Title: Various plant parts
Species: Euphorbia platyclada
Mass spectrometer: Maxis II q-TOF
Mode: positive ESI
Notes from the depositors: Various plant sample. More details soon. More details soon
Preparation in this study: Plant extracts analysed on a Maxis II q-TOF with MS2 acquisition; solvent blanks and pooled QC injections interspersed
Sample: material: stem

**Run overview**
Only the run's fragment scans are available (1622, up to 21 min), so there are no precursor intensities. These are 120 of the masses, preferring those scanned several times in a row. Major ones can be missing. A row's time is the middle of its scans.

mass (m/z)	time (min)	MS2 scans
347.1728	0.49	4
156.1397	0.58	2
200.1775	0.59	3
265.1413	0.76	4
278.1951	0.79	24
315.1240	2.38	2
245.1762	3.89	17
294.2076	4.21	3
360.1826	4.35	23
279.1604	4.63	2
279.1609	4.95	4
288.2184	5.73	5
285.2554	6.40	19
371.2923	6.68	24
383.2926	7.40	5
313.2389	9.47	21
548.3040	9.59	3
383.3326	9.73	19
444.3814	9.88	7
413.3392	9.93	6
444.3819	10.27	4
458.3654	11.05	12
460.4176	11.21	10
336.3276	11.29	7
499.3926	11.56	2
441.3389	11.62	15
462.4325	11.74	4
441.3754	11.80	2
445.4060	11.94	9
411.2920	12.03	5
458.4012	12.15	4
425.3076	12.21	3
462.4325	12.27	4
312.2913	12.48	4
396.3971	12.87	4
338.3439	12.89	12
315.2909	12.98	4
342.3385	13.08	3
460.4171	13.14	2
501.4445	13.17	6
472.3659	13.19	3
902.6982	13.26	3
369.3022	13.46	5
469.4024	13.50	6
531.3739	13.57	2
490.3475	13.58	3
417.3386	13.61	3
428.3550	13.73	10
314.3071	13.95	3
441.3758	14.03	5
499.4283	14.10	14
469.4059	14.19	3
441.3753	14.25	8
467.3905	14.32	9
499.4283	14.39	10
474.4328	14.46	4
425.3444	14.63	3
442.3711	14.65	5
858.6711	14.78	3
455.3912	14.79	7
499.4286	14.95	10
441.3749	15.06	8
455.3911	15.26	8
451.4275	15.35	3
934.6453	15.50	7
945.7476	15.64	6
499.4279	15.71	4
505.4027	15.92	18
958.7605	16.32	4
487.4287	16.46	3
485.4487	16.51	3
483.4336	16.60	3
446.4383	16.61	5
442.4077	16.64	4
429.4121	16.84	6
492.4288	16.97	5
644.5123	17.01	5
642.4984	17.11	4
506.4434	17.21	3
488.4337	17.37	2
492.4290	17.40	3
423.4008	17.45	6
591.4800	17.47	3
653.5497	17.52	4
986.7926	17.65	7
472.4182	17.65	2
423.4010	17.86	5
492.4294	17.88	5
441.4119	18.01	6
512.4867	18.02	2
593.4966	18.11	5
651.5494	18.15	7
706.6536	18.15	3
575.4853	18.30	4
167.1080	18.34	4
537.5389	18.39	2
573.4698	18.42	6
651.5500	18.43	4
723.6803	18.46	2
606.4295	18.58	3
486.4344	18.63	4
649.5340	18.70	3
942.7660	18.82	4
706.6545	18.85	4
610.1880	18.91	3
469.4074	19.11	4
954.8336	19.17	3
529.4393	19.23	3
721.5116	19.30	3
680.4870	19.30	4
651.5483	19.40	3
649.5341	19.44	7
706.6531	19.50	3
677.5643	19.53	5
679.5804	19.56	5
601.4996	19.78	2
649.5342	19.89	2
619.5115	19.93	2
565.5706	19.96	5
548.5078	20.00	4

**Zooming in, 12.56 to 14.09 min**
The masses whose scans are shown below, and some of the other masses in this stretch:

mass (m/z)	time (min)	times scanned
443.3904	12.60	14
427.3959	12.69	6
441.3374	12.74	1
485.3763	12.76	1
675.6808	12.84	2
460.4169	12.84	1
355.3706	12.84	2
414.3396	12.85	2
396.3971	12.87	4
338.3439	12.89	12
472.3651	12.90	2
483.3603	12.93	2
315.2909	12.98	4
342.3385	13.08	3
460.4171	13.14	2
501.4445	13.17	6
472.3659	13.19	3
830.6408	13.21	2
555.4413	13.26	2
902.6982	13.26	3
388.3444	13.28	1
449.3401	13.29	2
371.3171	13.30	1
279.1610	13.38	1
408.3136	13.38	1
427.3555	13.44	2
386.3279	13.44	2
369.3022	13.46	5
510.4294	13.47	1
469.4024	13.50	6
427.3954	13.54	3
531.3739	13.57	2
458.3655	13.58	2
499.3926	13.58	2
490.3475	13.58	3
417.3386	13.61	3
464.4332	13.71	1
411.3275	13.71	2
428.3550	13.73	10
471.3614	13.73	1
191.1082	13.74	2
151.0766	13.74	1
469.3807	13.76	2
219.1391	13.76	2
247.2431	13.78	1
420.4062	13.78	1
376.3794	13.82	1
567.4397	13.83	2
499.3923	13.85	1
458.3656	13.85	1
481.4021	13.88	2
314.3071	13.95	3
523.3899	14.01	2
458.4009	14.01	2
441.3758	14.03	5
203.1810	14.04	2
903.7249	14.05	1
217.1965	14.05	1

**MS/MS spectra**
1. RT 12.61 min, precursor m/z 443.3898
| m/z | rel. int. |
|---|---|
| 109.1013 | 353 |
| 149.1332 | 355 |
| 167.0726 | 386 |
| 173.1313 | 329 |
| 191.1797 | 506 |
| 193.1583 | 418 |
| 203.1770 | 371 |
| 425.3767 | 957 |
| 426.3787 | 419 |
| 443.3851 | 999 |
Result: C30H51O2+; most likely C30H50O2 as [M+H]+. No structure assigned. This scan alone may not settle the call.
Annotated peaks: 109.1013: C8H13+; 173.1313: C13H17+; 193.1583: C13H21O+; 425.3767: C30H49O+ loss of H2O

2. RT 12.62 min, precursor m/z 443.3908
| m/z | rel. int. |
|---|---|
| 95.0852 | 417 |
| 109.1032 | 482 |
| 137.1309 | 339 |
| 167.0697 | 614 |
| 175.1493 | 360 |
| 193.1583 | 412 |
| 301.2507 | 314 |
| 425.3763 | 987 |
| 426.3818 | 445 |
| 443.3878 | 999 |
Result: C30H51O2+; most likely C30H50O2 as [M+H]+. No structure assigned.
Annotated peaks: 95.0852: C7H11+; 137.1309: C10H17+; 175.1493: C13H19+; 193.1583: C13H21O+; 301.2507: C21H33O+; 425.3763: C30H49O+ loss of H2O; 443.3878: precursor

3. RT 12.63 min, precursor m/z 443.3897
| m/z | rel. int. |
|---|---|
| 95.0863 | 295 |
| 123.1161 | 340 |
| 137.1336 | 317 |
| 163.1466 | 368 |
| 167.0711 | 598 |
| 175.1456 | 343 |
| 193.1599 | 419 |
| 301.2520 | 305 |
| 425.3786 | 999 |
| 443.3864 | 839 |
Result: C30H51O2+; most likely C30H50O2 as [M+H]+. No structure assigned. This scan alone may not settle the call.
Annotated peaks: 95.0863: C7H11+; 137.1336: C10H17+; 193.1599: C13H21O+; 301.2520: C21H33O+; 425.3786: C30H49O+ loss of H2O; 443.3864: precursor

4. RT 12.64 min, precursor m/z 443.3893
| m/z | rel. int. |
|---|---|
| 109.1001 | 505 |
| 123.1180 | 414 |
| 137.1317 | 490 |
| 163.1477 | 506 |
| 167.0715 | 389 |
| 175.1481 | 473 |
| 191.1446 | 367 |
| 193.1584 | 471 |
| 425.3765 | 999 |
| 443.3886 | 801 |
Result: C30H51O2+; most likely C30H50O2 as [M+H]+. No structure assigned. Class: Prenol lipids.
Annotated peaks: 109.1001: C8H13+; 137.1317: C10H17+; 175.1481: C13H19+; 191.1446: C13H19O+; 193.1584: C13H21O+; 425.3765: C30H49O+ loss of H2O; 443.3886: precursor

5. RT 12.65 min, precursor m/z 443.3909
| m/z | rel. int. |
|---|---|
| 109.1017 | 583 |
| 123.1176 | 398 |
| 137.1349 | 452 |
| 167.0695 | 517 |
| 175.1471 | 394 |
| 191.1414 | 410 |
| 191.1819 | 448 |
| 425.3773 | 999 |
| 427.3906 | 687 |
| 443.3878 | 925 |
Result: C30H51O2+; most likely C30H50O2 as [M+H]+. No structure assigned. This scan alone may not settle the call.
Annotated peaks: 109.1017: C8H13+; 175.1471: C13H19+; 191.1414: C13H19O+; 425.3773: C30H49O+ loss of H2O; 443.3878: precursor

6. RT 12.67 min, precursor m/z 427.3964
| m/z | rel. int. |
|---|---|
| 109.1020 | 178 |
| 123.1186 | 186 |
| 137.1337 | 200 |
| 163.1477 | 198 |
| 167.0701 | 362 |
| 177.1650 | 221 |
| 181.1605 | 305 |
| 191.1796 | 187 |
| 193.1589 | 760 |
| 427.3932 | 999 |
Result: C30H51O+; most likely C30H50O as [M+H]+. No structure assigned.
Annotated peaks: 109.1020: C8H13+; 137.1337: C10H17+; 177.1650: C13H21+; 181.1605: C12H21O+; 193.1589: C13H21O+; 427.3932: precursor
Candidates for C30H50O [M+H]+, with the chance of each: Friedelin, CC1C(=O)CCC2C1(C)CCC1C2(C)CCC2(C)C3CC(C)(C)CCC3(C)CCC12C 13%; Friedelan-7-one, CC1CCCC2C1(C)CC(=O)C1C2(C)CCC2(C)C3CC(C)(C)CCC3(C)CCC12C 5%; other 82%

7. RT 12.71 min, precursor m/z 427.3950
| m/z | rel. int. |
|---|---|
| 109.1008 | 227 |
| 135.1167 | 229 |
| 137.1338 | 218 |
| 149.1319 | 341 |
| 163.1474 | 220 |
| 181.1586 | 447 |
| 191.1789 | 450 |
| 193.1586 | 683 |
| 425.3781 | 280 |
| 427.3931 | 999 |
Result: C30H51O+; most likely C30H50O as [M+H]+. No structure assigned.
Annotated peaks: 109.1008: C8H13+; 137.1338: C10H17+; 181.1586: C12H21O+; 193.1586: C13H21O+; 427.3931: precursor
Candidates for C30H50O [M+H]+, with the chance of each: Friedelin, CC1C(=O)CCC2C1(C)CCC1C2(C)CCC2(C)C3CC(C)(C)CCC3(C)CCC12C 13%; Friedelan-7-one, CC1CCCC2C1(C)CC(=O)C1C2(C)CCC2(C)C3CC(C)(C)CCC3(C)CCC12C 5%; other 82%

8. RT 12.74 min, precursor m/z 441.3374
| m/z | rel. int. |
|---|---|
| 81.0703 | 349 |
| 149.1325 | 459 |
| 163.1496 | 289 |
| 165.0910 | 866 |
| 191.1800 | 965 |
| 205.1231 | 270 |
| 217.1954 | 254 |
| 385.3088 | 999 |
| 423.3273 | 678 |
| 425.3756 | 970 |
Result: C29H45O3+; most likely C29H44O3 as [M+H]+. No structure assigned.
Annotated peaks: 81.0703: C6H9+; 165.0910: C10H13O2+; 205.1231: C13H17O2+; 217.1954: C16H25+; 385.3088: C26H41O2+ loss of C3H4O; 423.3273: C29H43O2+ loss of H2O
Candidates for C29H44O3 [M+H]+, with the chance of each: Vatiquinone, CC(C)=CCCC(C)=CCCC(C)=CCCC(C)(O)CCC1=C(C)C(=O)C(C)=C(C)C1=O 24%; 13'-hydroxy-alpha-tocotrienol, CC(=CCCC(C)=CCCC(C)=CCCC1(C)CCc2c(C)c(O)c(C)c(C)c2O1)CO 6%; other 70%

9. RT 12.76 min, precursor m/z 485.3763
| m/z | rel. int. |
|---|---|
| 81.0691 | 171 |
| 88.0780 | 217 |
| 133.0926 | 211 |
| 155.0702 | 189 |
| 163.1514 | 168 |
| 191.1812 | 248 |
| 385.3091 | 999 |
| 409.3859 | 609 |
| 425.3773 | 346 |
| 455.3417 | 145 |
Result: Tentative formulas, best first: C27H53N2O3S+ 0.11.

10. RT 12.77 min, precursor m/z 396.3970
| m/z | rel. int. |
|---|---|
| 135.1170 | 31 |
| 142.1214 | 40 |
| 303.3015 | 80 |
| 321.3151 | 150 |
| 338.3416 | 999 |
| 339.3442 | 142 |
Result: Ion formula probably C24H50N3O+. This ion alone may not settle the call.
Annotated peaks: 142.1214: C8H16NO+; 303.3015: C22H39+; 321.3151: C22H41O+ loss of C2H9N3; 338.3416: C22H44NO+ loss of C2H6N2

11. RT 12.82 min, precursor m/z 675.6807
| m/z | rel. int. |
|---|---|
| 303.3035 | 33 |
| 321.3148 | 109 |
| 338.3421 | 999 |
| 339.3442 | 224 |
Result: Composition C44H87N2O2+; not identified further. Class: Fatty Acyls.
Annotated peaks: 321.3148: C22H41O+; 338.3421: C22H44NO+

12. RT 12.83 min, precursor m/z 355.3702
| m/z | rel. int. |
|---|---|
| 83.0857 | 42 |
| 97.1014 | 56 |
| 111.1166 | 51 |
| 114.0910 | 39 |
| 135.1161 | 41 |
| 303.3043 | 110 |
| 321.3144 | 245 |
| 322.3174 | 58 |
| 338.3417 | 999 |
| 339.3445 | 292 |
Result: Ion formula probably C22H47N2O+.
Annotated peaks: 83.0857: C6H11+; 97.1014: C7H13+; 111.1166: C8H15+; 338.3417: C22H44NO+ loss of NH3

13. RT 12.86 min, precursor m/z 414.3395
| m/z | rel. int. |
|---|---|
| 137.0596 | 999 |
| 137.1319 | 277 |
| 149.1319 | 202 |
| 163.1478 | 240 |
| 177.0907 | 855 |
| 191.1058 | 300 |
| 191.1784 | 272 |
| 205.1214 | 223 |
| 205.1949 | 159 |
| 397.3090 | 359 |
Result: [M+NH4]+ of C27H40O2; a weak lead is delta-Tocotrienol, CC(C)=CCCC(C)=CCCC(C)=CCCC1(C)CCc2cc(O)cc(C)c2O1 or something close to it.
Annotated peaks: 137.0596: C8H9O2+; 137.1319: C10H17+; 177.0907: C11H13O2+; 191.1058: C12H15O2+; 205.1214: C13H17O2+; 205.1949: C15H25+; 397.3090: C27H41O2+ loss of NH3
Candidates for C27H40O2 [M+NH4]+, with the chance of each: delta-Tocotrienol, CC(C)=CCCC(C)=CCCC(C)=CCCC1(C)CCc2cc(O)cc(C)c2O1 9%; CC(C)=CCCC(C)=CCCC(C)=CCCC1(C)CCc2cc(O)c(C)cc2O1 5%; CC(C)=CCCC(C)=CCCC(C)=CCCC1(C)CCc2c(ccc(O)c2C)O1 4%; CC(C)=CCCC(C)=CCCC(C)=CCCC1(C)CCc2c(C)ccc(O)c2O1 3%; other 79%

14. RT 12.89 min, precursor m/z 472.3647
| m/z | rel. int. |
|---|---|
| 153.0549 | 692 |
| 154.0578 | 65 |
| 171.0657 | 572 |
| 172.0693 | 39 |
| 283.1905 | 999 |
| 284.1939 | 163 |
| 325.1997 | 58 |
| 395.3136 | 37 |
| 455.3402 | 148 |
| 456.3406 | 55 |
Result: C26H50NO6+; most likely C26H46O6 as [M+NH4]+. No structure assigned.
Annotated peaks: 153.0549: C8H9O3+; 171.0657: C8H11O4+; 283.1905: C16H27O4+; 455.3402: C26H47O6+ loss of NH3

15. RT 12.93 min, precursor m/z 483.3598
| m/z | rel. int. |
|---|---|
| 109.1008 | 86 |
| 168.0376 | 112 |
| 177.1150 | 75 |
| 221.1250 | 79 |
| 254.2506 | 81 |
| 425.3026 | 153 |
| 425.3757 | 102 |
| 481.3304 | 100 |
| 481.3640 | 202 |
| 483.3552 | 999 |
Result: No confident match or formula.

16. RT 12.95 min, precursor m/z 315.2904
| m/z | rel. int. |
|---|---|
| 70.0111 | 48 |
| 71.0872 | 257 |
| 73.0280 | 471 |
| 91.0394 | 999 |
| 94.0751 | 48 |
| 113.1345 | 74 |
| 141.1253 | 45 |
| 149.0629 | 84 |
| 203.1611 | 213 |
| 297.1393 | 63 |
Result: C19H39O3+; most likely C19H38O3 as [M+H]+. No structure assigned. Class: Fatty Acyls.
Annotated peaks: 71.0872: C5H11+; 73.0280: C3H5O2+; 91.0394: C3H7O3+
Candidates for C19H38O3 [M+H]+, with the chance of each: 2-ethylhexyl 3-(2-ethylhexoxy)propanoate, CCCCC(CC)COCCC(=O)OCC(CC)CCCC 10%; other 90%

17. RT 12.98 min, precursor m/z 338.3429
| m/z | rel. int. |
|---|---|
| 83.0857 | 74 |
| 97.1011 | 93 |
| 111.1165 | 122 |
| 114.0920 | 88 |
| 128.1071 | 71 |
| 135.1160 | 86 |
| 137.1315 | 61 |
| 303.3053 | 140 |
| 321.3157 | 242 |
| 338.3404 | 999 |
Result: Composition C22H44NO+; not identified further. Class: Fatty Acyls.
Annotated peaks: 83.0857: C6H11+; 97.1011: C7H13+; 111.1165: C8H15+; 114.0920: C6H12NO+; 128.1071: C7H14NO+; 137.1315: C10H17+; 303.3053: C22H39+ loss of H2O + NH3; 321.3157: C22H41O+ loss of NH3; 338.3404: precursor

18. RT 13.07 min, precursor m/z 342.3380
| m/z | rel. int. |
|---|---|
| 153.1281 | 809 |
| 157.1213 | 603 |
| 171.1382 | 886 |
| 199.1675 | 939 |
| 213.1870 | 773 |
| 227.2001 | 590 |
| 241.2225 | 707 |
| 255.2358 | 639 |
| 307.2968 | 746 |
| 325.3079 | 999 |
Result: Ion formula probably C21H44NO2+.
Annotated peaks: 153.1281: C10H17O+; 157.1213: C9H17O2+; 171.1382: C10H19O2+; 199.1675: C12H23O2+; 213.1870: C13H25O2+; 227.2001: C14H27O2+; 307.2968: C21H39O+ loss of H2O + NH3; 325.3079: C21H41O2+ loss of NH3

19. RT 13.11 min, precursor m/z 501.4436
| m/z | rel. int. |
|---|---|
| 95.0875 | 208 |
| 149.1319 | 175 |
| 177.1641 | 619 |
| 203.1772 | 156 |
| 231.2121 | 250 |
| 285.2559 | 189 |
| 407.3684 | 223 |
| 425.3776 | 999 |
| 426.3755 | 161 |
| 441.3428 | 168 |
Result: Tentative formulas, best first: C32H57N2O2+ 0.14.

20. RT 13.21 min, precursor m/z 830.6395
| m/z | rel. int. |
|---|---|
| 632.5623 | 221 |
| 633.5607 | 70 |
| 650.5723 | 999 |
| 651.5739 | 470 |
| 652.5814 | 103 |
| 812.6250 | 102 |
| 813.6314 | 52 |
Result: Neutral losses: H2O to 812.6250, C6H12O6 to 650.5723.

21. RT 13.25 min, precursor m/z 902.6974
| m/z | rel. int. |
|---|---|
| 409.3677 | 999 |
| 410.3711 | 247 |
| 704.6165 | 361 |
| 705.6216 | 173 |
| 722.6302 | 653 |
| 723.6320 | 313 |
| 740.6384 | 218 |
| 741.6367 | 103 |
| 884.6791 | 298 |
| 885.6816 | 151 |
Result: Neutral losses: C6H10O5 to 740.6384, C6H12O6 to 722.6302.

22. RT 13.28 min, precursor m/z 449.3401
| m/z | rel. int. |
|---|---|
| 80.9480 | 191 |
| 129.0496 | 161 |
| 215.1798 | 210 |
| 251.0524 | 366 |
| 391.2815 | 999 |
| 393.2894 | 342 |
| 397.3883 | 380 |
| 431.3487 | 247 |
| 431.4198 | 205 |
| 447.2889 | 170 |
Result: Ion formula probably C29H46NaO2+. This ion alone may not settle the call. Much of the strong signal is not assigned to this ion.

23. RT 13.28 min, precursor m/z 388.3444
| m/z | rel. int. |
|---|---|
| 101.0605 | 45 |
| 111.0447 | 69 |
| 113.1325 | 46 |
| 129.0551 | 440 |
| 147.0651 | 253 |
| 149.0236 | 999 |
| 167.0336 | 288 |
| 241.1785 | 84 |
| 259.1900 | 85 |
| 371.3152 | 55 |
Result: Composition C22H46NO4+; not identified further.

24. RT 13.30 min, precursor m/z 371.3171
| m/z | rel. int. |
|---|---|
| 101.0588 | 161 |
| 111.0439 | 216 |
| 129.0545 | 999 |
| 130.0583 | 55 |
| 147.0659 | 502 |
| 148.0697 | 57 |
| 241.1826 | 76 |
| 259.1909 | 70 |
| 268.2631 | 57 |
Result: Formula C22H42O4, ion [M+H]+. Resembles Di(2-ethylhexyl) adipate (CCCCC(CC)COC(=O)CCCCC(=O)OCC(CC)CCCC) but not peak for peak; possibly an isomer.
Annotated peaks: 101.0588: C5H9O2+; 111.0439: C6H7O2+; 129.0545: C6H9O3+; 147.0659: C6H11O4+; 241.1826: C14H25O3+; 259.1909: C14H27O4+

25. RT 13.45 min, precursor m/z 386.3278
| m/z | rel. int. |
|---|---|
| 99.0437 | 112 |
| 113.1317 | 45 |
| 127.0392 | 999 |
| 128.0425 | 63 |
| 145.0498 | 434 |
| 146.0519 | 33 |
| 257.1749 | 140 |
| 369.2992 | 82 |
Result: C22H44NO4+; most likely C22H40O4 as [M+NH4]+. No structure assigned.
Annotated peaks: 99.0437: C5H7O2+; 113.1317: C8H17+; 127.0392: C6H7O3+; 145.0498: C6H9O4+; 257.1749: C14H25O4+; 369.2992: C22H41O4+ loss of NH3

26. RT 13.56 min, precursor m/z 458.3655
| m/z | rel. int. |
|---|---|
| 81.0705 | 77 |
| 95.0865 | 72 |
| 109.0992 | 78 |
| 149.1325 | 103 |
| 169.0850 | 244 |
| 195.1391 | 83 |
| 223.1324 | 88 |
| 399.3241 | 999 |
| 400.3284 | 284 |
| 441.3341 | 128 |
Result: Low-mass fragments fit 95.0865 C7H11+, 81.0705 C6H9+.

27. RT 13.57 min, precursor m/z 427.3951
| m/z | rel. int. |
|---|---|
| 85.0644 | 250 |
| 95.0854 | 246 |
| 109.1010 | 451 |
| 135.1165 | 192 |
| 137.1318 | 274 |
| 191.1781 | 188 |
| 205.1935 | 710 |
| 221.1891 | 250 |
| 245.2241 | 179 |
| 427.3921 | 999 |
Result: C30H51O+; most likely C30H50O as [M+H]+. No structure assigned.
Annotated peaks: 85.0644: C5H9O+; 95.0854: C7H11+; 109.1010: C8H13+; 137.1318: C10H17+; 205.1935: C15H25+; 221.1891: C15H25O+; 245.2241: C18H29+; 427.3921: precursor

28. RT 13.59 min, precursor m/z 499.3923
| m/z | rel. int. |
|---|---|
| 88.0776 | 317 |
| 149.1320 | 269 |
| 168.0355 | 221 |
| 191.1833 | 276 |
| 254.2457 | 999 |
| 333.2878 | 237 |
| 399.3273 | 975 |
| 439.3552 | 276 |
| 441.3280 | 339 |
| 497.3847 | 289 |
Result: Low-mass fragments fit 88.0776 C4H10NO+.

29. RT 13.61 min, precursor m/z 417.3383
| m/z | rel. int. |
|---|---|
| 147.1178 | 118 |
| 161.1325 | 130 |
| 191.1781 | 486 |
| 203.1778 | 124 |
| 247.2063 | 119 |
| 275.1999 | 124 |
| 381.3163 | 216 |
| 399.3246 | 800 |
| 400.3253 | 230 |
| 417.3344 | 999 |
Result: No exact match. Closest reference: ChenoDeoxyCholic acid, CC(CCC(=O)O)C1CCC2C3C(O)CC4CC(O)CCC4(C)C3CCC12C ([M+H-H2O]+ 375.2894), shifted by +42.0470 (+C3H6). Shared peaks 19, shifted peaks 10. Ion formula C27H45O3+. The link is tentative.
Annotated peaks: 147.1178: C11H15+; 161.1325: C12H17+; 275.1999: C18H27O2+; 381.3163: C27H41O+ loss of 2 H2O; 399.3246: C27H43O2+ loss of H2O; 417.3344: precursor

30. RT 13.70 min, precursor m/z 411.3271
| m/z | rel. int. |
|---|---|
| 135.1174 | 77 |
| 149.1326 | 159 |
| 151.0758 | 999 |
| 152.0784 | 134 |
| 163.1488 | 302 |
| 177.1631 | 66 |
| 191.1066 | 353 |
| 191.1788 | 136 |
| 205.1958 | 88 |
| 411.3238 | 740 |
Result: Composition C28H43O2+; not identified further.
Annotated peaks: 151.0758: C9H11O2+; 177.1631: C13H21+; 191.1066: C12H15O2+; 205.1958: C15H25+; 411.3238: precursor

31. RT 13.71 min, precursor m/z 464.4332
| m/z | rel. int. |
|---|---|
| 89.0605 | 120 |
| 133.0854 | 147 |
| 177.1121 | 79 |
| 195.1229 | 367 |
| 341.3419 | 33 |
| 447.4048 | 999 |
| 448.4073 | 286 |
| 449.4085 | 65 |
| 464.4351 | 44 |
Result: [M+NH4]+ of C26H54O5; a weak lead is 2-[2-[2-(2-octadecoxyethoxy)ethoxy]ethoxy]ethanol, CCCCCCCCCCCCCCCCCCOCCOCCOCCOCCO or something close to it.
Annotated peaks: 195.1229: C8H19O5+; 447.4048: C26H55O5+ loss of NH3; 464.4351: precursor

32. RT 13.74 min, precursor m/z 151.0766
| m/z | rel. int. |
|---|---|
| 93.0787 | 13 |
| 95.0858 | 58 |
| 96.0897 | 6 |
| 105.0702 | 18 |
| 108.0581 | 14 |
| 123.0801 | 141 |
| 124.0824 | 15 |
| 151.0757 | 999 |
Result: Composition C9H11O2+; not identified further.
Annotated peaks: 95.0858: C7H11+ loss of C2O2; 105.0702: C8H9+ loss of CH2O2; 123.0801: C8H11O+ loss of CO; 151.0757: precursor

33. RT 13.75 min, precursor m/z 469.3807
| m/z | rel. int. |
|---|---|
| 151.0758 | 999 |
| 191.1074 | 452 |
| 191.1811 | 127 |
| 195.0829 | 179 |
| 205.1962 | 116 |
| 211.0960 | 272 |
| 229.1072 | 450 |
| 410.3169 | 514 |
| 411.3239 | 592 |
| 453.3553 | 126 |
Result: Composition C30H49N2O2+; not identified further. This ion alone may not settle the call.
Annotated peaks: 151.0758: C9H11O2+; 191.1074: C12H15O2+; 205.1962: C15H25+; 411.3239: C28H43O2+ loss of C2H6N2

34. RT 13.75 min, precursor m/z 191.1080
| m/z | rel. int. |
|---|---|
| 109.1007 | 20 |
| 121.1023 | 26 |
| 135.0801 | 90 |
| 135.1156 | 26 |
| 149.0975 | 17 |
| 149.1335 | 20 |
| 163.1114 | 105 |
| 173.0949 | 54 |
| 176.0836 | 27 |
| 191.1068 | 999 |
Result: Composition C12H15O2+; not identified further.
Annotated peaks: 109.1007: C8H13+ loss of C4H2O2; 135.0801: C9H11O+ loss of C3H4O; 149.0975: C10H13O+ loss of C2H2O; 163.1114: C11H15O+ loss of CO; 173.0949: C12H13O+ loss of H2O; 191.1068: precursor

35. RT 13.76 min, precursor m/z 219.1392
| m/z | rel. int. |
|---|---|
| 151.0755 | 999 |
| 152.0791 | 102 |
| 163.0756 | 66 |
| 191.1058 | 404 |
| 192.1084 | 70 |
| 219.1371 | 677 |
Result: Neutral losses: C5H8 to 151.0755. Tentative formulas, best first: C14H19O2+ 0.78. Assuming C14H19O2+: fragment formulas: 191.1058 C12H15O2+, 163.0756 C10H11O2+, 151.0755 C9H11O2+.

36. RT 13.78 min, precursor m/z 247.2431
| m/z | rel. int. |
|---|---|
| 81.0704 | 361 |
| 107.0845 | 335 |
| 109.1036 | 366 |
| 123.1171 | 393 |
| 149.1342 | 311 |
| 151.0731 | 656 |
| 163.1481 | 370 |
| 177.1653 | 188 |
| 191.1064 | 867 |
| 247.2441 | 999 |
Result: Ion formula probably C18H31+. This scan alone may not settle the call.

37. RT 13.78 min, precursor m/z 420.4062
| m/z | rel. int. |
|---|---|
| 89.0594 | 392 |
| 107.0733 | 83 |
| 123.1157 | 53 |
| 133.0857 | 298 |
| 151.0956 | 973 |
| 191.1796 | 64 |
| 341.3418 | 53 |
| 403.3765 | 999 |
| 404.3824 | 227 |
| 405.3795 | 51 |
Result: C24H54NO4+; most likely C24H50O4 as [M+NH4]+. No structure assigned.
Annotated peaks: 151.0956: C6H15O4+; 341.3418: C22H45O2+; 403.3765: C24H51O4+ loss of NH3
Candidates for C24H50O4 [M+NH4]+, with the chance of each: 2-[2-(2-octadecoxyethoxy)ethoxy]ethanol, CCCCCCCCCCCCCCCCCCOCCOCCOCCO 50%; CC(C)CCCCCCCCCCCCCCCOCCOCCOCCO (in silico) 3%; other 47%

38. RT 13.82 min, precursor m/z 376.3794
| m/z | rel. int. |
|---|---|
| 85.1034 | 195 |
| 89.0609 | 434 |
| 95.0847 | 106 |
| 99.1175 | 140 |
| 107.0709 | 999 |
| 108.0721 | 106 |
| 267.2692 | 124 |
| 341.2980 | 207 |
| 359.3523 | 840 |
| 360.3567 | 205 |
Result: Neutral losses: NH3 to 359.3523. Low-mass fragments fit 99.1175 C7H15+, 89.0609 C4H9O2+. Often a marker: 89.0609 (polyethylene glycol unit); isomers are possible.

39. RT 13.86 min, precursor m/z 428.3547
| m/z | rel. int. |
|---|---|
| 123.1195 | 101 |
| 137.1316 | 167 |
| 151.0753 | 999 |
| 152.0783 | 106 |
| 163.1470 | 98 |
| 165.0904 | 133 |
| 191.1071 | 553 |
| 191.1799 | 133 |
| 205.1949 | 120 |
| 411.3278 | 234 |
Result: [M+NH4]+ of C28H42O2; probably gamma-Tocotrienol, CC(C)=CCCC(C)=CCCC(C)=CCCC1(C)CCc2cc(O)c(C)c(C)c2O1 or a near isomer. Class: Prenol lipids.
Annotated peaks: 137.1316: C10H17+; 151.0753: C9H11O2+; 165.0904: C10H13O2+; 191.1071: C12H15O2+; 205.1949: C15H25+; 411.3278: C28H43O2+ loss of NH3
Candidates for C28H42O2 [M+NH4]+, with the chance of each: gamma-Tocotrienol, CC(C)=CCCC(C)=CCCC(C)=CCCC1(C)CCc2cc(O)c(C)c(C)c2O1 18%; beta-Tocotrienol, CC(C)=CCCC(C)=CCCC(C)=CCCC1(C)CCc2c(C)c(O)cc(C)c2O1 18%; CC(C)=CCCC(C)=CCCC(C)=CCCC1(C)CCc2c(cc(C)c(O)c2C)O1 4%; COc1ccc2c(c1C)CCC(C)(CCC=C(C)CCC=C(C)CCC=C(C)C)O2 3%; other 57%

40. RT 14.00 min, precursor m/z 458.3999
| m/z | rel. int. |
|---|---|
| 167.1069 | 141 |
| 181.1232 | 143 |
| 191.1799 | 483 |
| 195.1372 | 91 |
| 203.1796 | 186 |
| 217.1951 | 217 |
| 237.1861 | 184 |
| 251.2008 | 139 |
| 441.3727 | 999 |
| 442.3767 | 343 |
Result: Composition C30H52NO2+; not identified further.
Annotated peaks: 167.1069: C10H15O2+; 181.1232: C11H17O2+; 195.1372: C12H19O2+; 217.1951: C16H25+; 237.1861: C15H25O2+; 251.2008: C16H27O2+; 441.3727: C30H49O2+ loss of NH3

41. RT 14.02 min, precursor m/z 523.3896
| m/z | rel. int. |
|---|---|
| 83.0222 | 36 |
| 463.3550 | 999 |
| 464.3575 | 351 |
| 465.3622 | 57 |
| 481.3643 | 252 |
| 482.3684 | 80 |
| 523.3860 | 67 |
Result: Tentative formulas, best first: C33H51N2O3+ 0.27.

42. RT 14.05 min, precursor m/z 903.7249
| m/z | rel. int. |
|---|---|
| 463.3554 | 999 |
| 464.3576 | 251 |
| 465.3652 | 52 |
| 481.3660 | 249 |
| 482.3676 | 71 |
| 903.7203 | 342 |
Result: Ion formula probably C60H96NaO4+.
Annotated peaks: 465.3652: C30H50NaO2+; 903.7203: precursor

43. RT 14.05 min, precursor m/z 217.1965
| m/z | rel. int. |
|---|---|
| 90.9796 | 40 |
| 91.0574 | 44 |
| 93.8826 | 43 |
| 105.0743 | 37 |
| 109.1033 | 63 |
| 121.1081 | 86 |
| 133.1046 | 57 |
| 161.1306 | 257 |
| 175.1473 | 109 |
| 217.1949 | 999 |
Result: Composition C16H25+; not identified further. This scan alone may not settle the call.

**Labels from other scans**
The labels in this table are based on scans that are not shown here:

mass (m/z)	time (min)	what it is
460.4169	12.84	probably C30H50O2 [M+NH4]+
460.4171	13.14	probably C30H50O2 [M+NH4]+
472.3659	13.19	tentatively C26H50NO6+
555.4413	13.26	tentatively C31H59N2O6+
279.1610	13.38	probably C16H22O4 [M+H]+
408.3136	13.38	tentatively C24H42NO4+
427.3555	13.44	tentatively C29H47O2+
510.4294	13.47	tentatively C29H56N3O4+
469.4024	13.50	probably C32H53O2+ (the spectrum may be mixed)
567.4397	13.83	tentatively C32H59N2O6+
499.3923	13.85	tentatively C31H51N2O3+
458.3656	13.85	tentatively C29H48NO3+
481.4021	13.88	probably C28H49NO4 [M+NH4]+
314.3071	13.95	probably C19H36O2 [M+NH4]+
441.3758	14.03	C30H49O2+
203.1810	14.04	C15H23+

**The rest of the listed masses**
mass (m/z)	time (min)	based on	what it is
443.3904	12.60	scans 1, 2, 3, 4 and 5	probably C30H50O2 [M+H]+
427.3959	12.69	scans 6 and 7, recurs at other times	probably C30H50O [M+H]+ (perhaps background, or a peak's tail)
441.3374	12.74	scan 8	probably C29H44O3 [M+H]+
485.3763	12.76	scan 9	not assigned
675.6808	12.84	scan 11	C44H87N2O2+
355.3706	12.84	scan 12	tentatively C22H47N2O+
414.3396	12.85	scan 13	tentatively delta-Tocotrienol or an isomer, C27H40O2 [M+NH4]+
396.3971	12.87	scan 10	tentatively C24H50N3O+
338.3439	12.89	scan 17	C22H44NO+
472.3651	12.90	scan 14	probably C26H46O6 [M+NH4]+
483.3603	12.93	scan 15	not assigned
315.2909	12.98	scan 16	probably C19H38O3 [M+H]+
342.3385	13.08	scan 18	tentatively C21H44NO2+
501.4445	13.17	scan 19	not assigned
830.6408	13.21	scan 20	not assigned
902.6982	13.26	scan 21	not assigned
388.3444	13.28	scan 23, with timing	probably [M+NH4]+ of the molecule that gives 371.3171 (tentatively Di(2-ethylhexyl) adipate or an isomer), usually a lab contaminant
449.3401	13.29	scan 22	tentatively C29H46NaO2+ (the spectrum may be mixed)
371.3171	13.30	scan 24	tentatively Di(2-ethylhexyl) adipate or an isomer, C22H42O4 [M+H]+, usually a lab contaminant
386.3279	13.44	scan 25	probably C22H40O4 [M+NH4]+
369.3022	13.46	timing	probably [M+H]+ of the molecule that gives 386.3279 (C22H40O4)
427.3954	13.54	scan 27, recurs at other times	probably C30H50O [M+H]+ (perhaps background, or a peak's tail)
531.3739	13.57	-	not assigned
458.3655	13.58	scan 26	not assigned
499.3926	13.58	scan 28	not assigned
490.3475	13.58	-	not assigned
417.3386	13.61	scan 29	C27H45O3+
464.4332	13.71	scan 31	tentatively 2-[2-[2-(2-octadecoxyethoxy)ethoxy]ethoxy]ethanol or an isomer, C26H54O5 [M+NH4]+, usually a lab contaminant
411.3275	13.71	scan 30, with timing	probably [M+H]+ of the molecule that gives 428.3550 (likely gamma-Tocotrienol or an isomer)
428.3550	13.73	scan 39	likely gamma-Tocotrienol or an isomer, C28H42O2 [M+NH4]+
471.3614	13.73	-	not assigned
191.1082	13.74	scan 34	C12H15O2+
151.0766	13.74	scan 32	C9H11O2+
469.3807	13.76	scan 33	probably C30H49N2O2+
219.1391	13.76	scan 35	not assigned
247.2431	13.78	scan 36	tentatively C18H31+
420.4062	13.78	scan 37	probably C24H50O4 [M+NH4]+
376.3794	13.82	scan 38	not assigned
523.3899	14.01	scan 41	not assigned
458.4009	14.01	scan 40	C30H52NO2+
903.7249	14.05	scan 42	tentatively C60H96NaO4+
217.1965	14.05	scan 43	probably C16H25+

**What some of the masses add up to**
- At 13.30 min, 2 masses probably come from one molecule, tentatively Di(2-ethylhexyl) adipate or an isomer (C22H42O4), usually a lab contaminant: 371.3171 [M+H]+ and 388.3444 [M+NH4]+.
- At 13.44 min, 2 masses probably come from one molecule, C22H40O4: 386.3279 [M+NH4]+ and 369.3022 [M+H]+.
- At 13.73 min, 2 masses probably come from one molecule, likely gamma-Tocotrienol or an isomer (C28H42O2): 428.3550 [M+NH4]+ and 411.3275 [M+H]+.